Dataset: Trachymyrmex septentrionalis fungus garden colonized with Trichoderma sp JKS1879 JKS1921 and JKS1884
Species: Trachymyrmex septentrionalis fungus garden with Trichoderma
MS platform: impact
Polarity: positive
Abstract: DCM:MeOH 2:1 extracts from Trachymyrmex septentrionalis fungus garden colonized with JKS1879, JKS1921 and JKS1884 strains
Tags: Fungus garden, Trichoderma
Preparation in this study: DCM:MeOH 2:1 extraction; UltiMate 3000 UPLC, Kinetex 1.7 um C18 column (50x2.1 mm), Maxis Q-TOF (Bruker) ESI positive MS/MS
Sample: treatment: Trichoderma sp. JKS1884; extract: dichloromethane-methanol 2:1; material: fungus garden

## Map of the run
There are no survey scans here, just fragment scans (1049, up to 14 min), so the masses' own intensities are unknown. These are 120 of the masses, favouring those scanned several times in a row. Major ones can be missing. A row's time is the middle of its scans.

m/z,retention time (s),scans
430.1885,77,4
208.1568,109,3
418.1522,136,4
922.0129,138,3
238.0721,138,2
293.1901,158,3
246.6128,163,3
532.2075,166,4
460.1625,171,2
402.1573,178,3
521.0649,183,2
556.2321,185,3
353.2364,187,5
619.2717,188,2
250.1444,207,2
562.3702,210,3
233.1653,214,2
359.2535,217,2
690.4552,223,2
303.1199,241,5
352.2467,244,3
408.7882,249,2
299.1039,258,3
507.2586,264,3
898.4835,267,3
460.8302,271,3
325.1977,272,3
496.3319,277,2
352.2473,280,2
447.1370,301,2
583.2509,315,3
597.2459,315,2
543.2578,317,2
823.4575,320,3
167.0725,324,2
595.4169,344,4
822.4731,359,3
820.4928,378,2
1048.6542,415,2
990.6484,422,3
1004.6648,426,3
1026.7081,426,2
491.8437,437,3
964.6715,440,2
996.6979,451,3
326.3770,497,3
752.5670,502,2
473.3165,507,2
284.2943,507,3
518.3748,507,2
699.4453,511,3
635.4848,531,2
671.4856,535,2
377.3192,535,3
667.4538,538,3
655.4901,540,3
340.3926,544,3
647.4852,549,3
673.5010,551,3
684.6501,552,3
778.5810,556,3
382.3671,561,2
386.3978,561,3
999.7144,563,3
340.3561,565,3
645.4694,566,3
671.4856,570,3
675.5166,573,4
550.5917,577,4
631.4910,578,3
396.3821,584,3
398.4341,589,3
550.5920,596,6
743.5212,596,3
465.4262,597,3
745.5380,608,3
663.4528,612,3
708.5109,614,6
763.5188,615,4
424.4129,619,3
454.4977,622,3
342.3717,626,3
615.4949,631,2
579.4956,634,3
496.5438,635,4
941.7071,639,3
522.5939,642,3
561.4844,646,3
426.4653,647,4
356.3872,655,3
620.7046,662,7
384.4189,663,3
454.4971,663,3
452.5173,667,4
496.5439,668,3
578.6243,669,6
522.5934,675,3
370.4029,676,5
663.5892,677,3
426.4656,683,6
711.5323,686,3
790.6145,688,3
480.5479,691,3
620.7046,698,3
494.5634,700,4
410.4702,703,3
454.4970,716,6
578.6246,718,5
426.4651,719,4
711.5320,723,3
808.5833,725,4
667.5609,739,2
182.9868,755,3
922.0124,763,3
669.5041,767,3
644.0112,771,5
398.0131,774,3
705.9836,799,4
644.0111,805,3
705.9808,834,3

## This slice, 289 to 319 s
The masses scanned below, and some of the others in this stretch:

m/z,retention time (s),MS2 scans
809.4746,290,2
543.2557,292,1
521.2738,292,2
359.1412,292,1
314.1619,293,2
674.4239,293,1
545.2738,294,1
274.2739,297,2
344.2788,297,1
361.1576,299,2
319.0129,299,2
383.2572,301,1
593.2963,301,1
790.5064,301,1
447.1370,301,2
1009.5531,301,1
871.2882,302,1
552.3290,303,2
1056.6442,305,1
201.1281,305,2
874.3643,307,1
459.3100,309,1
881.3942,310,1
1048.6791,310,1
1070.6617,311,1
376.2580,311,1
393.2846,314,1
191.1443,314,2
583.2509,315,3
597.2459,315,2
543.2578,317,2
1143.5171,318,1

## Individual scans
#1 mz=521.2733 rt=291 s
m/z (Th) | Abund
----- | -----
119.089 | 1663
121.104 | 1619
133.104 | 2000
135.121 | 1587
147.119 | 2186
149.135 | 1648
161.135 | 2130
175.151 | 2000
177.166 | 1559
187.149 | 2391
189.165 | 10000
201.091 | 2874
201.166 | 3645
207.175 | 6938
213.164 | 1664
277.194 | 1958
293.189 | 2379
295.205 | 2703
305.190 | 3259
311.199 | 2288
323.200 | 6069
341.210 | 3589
Likely formula C28H40O9 ([M+H]+, ion C28H41O9+).
Peak formulas, by exact mass:
- 323.200: C22H27O2+
- 295.205: C21H27O+
- 213.164: C16H21+
- 207.175: C14H23O+
- 201.166: C15H21+
- 201.091: C13H13O2+
- 189.165: C14H21+
- 187.149: C14H19+
- 177.166: C13H21+
- 147.119: C11H15+

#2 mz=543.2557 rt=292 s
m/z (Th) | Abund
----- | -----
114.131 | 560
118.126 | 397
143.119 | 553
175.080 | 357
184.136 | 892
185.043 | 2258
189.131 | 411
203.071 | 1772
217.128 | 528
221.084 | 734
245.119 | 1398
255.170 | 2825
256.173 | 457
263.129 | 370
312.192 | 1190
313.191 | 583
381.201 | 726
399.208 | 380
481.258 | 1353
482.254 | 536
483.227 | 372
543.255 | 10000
Elutes with scan 1, and the two masses fit one molecule, C28H40O9, as [M+H]+ there and [M+Na]+ here. So this ion is probably C28H40NaO9+.

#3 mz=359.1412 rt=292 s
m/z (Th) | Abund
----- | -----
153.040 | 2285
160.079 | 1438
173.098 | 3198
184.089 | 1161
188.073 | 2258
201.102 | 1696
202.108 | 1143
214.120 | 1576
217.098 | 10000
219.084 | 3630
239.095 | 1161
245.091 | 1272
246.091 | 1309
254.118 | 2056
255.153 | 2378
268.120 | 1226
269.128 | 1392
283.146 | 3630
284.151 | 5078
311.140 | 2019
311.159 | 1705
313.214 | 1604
Mass differences fit CH4S to 311.140. Ranked ion formulas (unconfirmed): C19H23N2O3S+ 0.59. Top candidate: [M+H]+ of C19H22N2O3S. If C19H23N2O3S+: fragment formulas: 311.140 C18H19N2O3+, 283.146 C17H19N2O2+, 269.128 C16H17N2O2+, 254.118 C16H16NO2+, 246.091 C17H12NO+, 219.084 C13H15OS+, 217.098 C12H13N2O2+, 201.102 C12H13N2O+, 188.073 C11H10NO2+, 173.098 C12H13O+, 160.079 C7H14NOS+. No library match.

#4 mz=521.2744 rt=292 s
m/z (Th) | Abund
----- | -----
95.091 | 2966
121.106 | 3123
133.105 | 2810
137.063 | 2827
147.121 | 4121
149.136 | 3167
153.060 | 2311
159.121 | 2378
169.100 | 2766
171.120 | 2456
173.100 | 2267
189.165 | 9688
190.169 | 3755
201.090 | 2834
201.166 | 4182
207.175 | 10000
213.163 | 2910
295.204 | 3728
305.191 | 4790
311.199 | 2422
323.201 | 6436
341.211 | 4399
Mass differences fit C6H12O6 to 341.211. Formula: undetermined. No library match.

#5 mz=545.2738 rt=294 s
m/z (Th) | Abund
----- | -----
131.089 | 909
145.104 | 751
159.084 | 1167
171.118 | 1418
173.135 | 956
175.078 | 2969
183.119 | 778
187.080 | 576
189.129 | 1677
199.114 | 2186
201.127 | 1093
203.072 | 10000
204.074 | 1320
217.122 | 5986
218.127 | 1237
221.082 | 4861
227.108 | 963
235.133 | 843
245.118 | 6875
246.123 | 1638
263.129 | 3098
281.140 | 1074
Ion formula C30H41O9+; adduct and structure open. Likely class: Prenol lipids.
Peak formulas, by exact mass:
- 281.140: C15H21O5+
- 263.129: C15H19O4+
- 245.118: C15H17O3+
- 235.133: C14H19O3+
- 227.108: C15H15O2+
- 221.082: C12H13O4+
- 217.122: C14H17O2+
- 203.072: C12H11O3+
- 201.127: C14H17O+
- 199.114: C14H15O+
- 189.129: C13H17O+
- 183.119: C14H15+
- 171.118: C13H15+

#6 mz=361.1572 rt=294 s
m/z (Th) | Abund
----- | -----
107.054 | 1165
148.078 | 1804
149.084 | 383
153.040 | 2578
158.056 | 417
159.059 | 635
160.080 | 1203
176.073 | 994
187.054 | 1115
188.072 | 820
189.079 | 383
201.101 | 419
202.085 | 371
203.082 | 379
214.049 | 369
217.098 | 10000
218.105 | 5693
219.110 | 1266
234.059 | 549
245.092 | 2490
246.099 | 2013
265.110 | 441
Formula C19H24N2O3S, ion [M+H]+. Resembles Fusaperazine E (CSC1C(=O)N(C)C(=Cc2ccc(OCC=C(C)C)cc2)C(=O)N1C) but not peak for peak; possibly an isomer.
Peak formulas, by exact mass:
- 245.092: C13H13N2O3+
- 218.105: C12H14N2O2+•
- 217.098: C12H13N2O2+
- 188.072: C11H10NO2+
- 187.054: C7H11N2O2S+
- 160.080: C7H14NOS+
- 159.059: C6H11N2OS+
- 107.054: C4H11OS+

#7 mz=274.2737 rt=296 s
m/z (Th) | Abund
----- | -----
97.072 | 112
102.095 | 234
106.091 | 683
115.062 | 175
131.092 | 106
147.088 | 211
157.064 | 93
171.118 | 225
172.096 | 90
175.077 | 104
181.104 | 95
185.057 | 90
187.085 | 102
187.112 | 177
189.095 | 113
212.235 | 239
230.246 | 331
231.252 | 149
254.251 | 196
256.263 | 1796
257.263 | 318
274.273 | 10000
Ion formula C16H36NO2+; adduct and structure open.

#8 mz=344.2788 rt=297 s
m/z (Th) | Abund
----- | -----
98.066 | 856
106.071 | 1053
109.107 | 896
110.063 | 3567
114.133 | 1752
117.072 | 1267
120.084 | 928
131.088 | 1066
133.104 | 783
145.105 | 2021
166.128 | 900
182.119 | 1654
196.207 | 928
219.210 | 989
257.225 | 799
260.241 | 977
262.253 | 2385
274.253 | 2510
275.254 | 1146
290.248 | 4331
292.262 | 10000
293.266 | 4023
Ion formula C19H38NO4+; adduct and structure open.

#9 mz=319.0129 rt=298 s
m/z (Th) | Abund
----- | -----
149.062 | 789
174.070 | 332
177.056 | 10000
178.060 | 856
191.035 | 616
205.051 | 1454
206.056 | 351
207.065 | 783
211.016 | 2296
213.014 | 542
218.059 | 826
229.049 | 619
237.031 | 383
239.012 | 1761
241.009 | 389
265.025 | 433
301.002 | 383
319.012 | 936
[M+H]+ of C13H12Cl2O5; a weak lead is Dichlorodiaportin, COc1cc(O)c2c(=O)oc(CC(O)C(Cl)Cl)cc2c1 or something close to it. Likely class: Isocoumarins and derivatives.
Peak formulas, by exact mass:
- 319.012: C13H13Cl2O5+ precursor
- 239.012: C11H8ClO4+
- 211.016: C10H8ClO3+
- 207.065: C11H11O4+
- 205.051: C11H9O4+
- 191.035: C10H7O4+
- 177.056: C10H9O3+
Chance of each structure for C13H12Cl2O5 [M+H]+:
- Dichlorodiaportin, COc1cc(O)c2c(=O)oc(CC(O)C(Cl)Cl)cc2c1, p=29%
- something else, p=71%

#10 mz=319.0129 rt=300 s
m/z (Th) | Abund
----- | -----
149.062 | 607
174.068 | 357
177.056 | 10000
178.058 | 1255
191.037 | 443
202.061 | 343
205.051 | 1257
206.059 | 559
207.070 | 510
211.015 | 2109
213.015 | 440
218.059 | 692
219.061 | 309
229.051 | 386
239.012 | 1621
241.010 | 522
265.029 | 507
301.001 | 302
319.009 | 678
[M+H]+ of C13H12Cl2O5; a weak lead is Dichlorodiaportin, COc1cc(O)c2c(=O)oc(CC(O)C(Cl)Cl)cc2c1 or something close to it. Likely class: Isocoumarins and derivatives.
Peak formulas, by exact mass:
- 265.029: C13H10ClO4+
- 239.012: C11H8ClO4+
- 211.015: C10H8ClO3+
- 205.051: C11H9O4+
- 177.056: C10H9O3+
Chance of each structure for C13H12Cl2O5 [M+H]+:
- Dichlorodiaportin, COc1cc(O)c2c(=O)oc(CC(O)C(Cl)Cl)cc2c1, p=29%
- something else, p=71%

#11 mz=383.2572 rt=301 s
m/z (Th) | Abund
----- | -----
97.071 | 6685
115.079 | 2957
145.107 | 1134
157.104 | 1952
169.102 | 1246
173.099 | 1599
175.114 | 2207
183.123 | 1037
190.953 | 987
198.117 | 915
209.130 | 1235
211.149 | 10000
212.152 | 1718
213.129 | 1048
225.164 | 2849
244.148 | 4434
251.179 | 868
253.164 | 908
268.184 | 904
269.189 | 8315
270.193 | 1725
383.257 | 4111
Tentative composition C25H35O3+.

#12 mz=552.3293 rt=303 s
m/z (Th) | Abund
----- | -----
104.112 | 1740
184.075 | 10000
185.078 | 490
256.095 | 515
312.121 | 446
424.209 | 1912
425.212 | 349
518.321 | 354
A weak lead: LPC 18:2;O2, C26H50NO9P, [M+H]+.
Peak formulas, by exact mass:
- 424.209: C18H35NO8P+
- 312.121: C11H23NO7P+
- 256.095: C8H19NO6P+
- 184.075: C5H15NO4P+

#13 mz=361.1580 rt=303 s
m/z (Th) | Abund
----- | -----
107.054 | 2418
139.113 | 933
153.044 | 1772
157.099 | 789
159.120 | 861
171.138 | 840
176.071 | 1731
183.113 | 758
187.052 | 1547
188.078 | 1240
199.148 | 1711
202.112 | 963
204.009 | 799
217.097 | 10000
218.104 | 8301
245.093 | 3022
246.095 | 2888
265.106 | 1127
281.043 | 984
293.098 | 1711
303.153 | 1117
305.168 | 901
[M+H]+ of C19H24N2O3S, probably Fusaperazine E, CSC1C(=O)N(C)C(=Cc2ccc(OCC=C(C)C)cc2)C(=O)N1C. Likely class: Carboxylic acids and derivatives.
Peak formulas, by exact mass:
- 305.168: C17H25N2OS+
- 303.153: C17H23N2OS+
- 293.098: C14H17N2O3S+
- 265.106: C18H17S+
- 246.095: C14H16NOS+
- 245.093: C13H13N2O3+
- 217.097: C12H13N2O2+
- 199.148: C15H19+
- 187.052: C10H7N2O2+
- 183.113: C9H15N2O2+
- 176.071: C10H10NO2+
- 171.138: C10H19O2+
- 157.099: C7H13N2O2+
- 153.044: C7H7NO3+•
- 139.113: C9H15O+
Chance of each structure for C19H24N2O3S [M+H]+:
- Fusaperazine E, CSC1C(=O)N(C)C(=Cc2ccc(OCC=C(C)C)cc2)C(=O)N1C, p=89%
- something else, p=11%

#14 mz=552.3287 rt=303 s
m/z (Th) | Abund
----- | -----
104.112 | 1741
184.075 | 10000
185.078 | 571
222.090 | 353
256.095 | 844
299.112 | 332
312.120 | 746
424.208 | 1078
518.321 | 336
A weak lead: LPC 18:2;O2, C26H50NO9P, [M+H]+.
Peak formulas, by exact mass:
- 424.208: C18H35NO8P+
- 256.095: C8H19NO6P+
- 184.075: C5H15NO4P+

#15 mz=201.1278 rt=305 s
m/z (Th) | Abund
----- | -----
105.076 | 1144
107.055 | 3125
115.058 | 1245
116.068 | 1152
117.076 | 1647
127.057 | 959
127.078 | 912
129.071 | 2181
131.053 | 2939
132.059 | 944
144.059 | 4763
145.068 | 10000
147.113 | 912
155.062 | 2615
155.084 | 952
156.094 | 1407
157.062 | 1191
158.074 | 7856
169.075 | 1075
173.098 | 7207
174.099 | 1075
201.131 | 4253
Tentative composition C14H17O+. This ion alone may not settle the call. Much of the strong signal is not assigned to this ion.

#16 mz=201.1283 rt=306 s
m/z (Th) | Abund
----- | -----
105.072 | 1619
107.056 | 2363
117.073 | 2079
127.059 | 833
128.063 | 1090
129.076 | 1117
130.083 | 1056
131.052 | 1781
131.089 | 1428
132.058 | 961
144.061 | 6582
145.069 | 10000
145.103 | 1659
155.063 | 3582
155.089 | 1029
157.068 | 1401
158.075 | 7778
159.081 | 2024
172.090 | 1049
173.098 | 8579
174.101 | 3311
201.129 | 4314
Tentative composition C14H17O+. This spectrum alone may not be enough to confirm it. Much of the strong signal is not assigned to this ion.

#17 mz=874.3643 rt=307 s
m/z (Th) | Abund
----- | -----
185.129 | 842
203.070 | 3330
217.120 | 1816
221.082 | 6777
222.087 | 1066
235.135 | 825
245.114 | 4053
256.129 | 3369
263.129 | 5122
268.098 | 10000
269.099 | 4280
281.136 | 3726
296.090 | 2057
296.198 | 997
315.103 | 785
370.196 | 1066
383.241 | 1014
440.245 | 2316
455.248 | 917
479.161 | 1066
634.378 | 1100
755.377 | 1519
Formula: undetermined. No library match.

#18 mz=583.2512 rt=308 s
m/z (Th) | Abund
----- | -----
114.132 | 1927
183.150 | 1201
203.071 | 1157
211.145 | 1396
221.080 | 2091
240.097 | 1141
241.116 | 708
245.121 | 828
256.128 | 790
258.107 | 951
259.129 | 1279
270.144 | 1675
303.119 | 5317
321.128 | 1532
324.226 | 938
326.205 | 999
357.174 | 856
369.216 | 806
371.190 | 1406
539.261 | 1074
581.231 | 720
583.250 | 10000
Tentative composition C30H40NaO10+.
Peak formulas, by exact mass:
- 583.250: C30H40NaO10+ precursor
- 539.261: C29H40NaO8+
- 371.190: C22H27O5+
- 369.216: C16H33O9+
- 357.174: C21H25O5+
- 303.119: C24H15+
- 221.080: C10H14NaO4+
- 203.071: C12H11O3+

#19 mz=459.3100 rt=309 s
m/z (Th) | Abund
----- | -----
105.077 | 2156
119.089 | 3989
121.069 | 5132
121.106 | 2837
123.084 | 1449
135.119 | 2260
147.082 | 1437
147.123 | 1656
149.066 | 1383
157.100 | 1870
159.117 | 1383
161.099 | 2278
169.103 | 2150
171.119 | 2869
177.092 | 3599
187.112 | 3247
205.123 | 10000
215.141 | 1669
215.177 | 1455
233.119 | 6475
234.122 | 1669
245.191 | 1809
Tentative composition C28H43O5+.

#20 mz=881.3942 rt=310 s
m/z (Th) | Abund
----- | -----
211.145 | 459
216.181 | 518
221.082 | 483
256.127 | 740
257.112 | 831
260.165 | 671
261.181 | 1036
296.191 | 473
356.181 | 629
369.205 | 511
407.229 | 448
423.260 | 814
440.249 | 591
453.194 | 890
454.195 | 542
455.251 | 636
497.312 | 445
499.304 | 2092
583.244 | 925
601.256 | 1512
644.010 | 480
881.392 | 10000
Tentative composition C45H62NaO16+. This ion alone may not settle the call.
Peak formulas, by exact mass:
- 881.392: C45H62NaO16+ precursor
- 601.256: C28H41O14+
- 455.251: C20H39O11+
- 423.260: C20H39O9+
- 369.205: C21H30NaO4+
- 256.127: C20H16+•
- 221.082: C12H13O4+

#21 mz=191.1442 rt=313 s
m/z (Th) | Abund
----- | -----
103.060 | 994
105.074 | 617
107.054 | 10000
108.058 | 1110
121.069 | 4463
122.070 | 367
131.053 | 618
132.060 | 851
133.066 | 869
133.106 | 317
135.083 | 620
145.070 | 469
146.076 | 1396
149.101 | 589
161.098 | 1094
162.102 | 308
Tentative composition C13H19O+. This scan alone may not settle the call. Much of the strong signal is not assigned to this ion.

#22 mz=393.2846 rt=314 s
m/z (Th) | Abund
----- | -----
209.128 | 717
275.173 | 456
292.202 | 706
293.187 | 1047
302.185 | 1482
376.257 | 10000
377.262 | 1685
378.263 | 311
Ion formula C21H37N4O3+; adduct and structure open.

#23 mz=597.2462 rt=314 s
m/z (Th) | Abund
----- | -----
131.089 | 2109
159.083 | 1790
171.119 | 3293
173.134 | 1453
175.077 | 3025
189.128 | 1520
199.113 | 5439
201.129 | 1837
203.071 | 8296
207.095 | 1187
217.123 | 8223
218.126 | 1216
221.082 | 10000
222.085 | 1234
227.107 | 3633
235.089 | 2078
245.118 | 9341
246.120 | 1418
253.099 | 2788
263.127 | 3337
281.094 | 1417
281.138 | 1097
Tentative composition C30H42ClO10+.
Peak formulas, by exact mass:
- 281.138: C15H21O5+
- 281.094: C15H18ClO3+
- 263.127: C15H19O4+
- 253.099: C14H18ClO2+
- 245.118: C15H17O3+
- 235.089: C14H16ClO+
- 221.082: C12H13O4+
- 217.123: C14H17O2+
- 207.095: C13H16Cl+
- 203.071: C12H11O3+
- 201.129: C14H17O+
- 199.113: C14H15O+
- 189.128: C13H17O+
- 175.077: C11H11O2+
- 173.134: C13H17+
- 171.119: C13H15+
Chance of each structure for C30H41ClO10 [M+H]+:
- Rhinomilisin A, CC(C)C1CCC(O)(CCl)C2C(=O)OCC(C(=O)OCC3(O)CCC(C(C)C)C4C=C(C(=O)O)COC(=O)C43)=CC12, p=18%
- something else, p=82%

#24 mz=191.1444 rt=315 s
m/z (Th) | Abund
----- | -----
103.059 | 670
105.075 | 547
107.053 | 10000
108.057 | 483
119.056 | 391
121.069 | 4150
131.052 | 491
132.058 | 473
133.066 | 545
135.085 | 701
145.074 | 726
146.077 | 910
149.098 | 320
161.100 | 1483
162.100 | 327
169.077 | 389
Ion formula C13H19O+; adduct and structure open. This scan alone may not settle the call. Much of the strong signal is not assigned to this ion.

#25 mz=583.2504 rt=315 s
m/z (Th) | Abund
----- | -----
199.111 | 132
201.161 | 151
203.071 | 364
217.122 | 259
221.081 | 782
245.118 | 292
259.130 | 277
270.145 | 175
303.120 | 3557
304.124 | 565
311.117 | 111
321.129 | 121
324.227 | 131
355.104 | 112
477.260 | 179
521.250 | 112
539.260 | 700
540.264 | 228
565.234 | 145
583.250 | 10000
Ion formula C30H40NaO10+; adduct and structure open. Likely class: Prenol lipids.
Peak formulas, by exact mass:
- 583.250: C30H40NaO10+ precursor
- 259.130: C14H20NaO3+
- 203.071: C12H11O3+

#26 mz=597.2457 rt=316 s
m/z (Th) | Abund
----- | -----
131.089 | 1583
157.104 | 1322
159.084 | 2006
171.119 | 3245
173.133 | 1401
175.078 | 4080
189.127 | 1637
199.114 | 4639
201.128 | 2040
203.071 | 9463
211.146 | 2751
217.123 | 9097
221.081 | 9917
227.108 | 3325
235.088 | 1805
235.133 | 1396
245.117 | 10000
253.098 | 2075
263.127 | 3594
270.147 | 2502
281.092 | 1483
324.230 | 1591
Tentative composition C30H42ClO10+.
Peak formulas, by exact mass:
- 324.230: C19H32O4+•
- 270.147: C14H22O5+•
- 263.127: C15H19O4+
- 245.117: C15H17O3+
- 235.133: C14H19O3+
- 235.088: C14H16ClO+
- 227.108: C15H15O2+
- 221.081: C12H13O4+
- 217.123: C14H17O2+
- 203.071: C12H11O3+
- 201.128: C14H17O+
- 199.114: C14H15O+
- 189.127: C13H17O+
- 173.133: C13H17+
- 171.119: C13H15+
Chance of each structure for C30H41ClO10 [M+H]+:
- Rhinomilisin A, CC(C)C1CCC(O)(CCl)C2C(=O)OCC(C(=O)OCC3(O)CCC(C(C)C)C4C=C(C(=O)O)COC(=O)C43)=CC12, p=18%
- something else, p=82%

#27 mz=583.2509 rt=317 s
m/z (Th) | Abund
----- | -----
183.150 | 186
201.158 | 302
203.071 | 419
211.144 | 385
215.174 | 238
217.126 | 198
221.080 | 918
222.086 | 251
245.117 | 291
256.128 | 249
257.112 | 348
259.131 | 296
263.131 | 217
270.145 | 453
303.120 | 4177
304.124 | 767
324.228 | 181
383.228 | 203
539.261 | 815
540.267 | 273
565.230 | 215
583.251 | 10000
Ion formula C30H40NaO10+; adduct and structure open. Likely class: Prenol lipids.
Peak formulas, by exact mass:
- 583.251: C30H40NaO10+ precursor
- 539.261: C29H40NaO8+
- 263.131: C15H19O4+
- 259.131: C14H20NaO3+
- 203.071: C12H11O3+

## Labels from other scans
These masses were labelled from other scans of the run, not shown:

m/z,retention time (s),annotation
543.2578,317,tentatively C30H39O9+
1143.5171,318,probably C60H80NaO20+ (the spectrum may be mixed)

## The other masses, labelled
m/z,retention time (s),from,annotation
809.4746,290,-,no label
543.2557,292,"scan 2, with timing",probably [M+Na]+ of the molecule that gives 521.2738 (C28H40O9)
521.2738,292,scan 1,probably C28H40O9 [M+H]+
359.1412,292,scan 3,no label
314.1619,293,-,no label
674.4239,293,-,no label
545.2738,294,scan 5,C30H41O9+
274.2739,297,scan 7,probably C16H36NO2+
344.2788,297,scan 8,probably C19H38NO4+
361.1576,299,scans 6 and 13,"likely Fusaperazine E, C19H24N2O3S [M+H]+"
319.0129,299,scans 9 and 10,"tentatively Dichlorodiaportin or an isomer, C13H12Cl2O5 [M+H]+"
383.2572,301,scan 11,tentatively C25H35O3+
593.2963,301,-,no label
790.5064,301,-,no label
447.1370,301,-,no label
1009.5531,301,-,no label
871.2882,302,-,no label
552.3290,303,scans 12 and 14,"tentatively LPC 18:2;O2, C26H50NO9P [M+H]+"
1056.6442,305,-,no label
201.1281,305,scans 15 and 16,tentatively C14H17O+ (the spectrum may be mixed)
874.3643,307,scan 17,no label
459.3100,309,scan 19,tentatively C28H43O5+
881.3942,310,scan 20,tentatively C45H62NaO16+
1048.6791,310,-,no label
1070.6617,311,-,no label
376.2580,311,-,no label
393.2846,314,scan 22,probably C21H37N4O3+
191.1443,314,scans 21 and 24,tentatively C13H19O+ (the spectrum may be mixed)
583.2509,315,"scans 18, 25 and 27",tentatively C30H40NaO10+
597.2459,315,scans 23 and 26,tentatively C30H42ClO10+

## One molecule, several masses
- At 292 s, 2 masses probably come from one molecule, C28H40O9: 521.2738 [M+H]+ and 543.2557 [M+Na]+.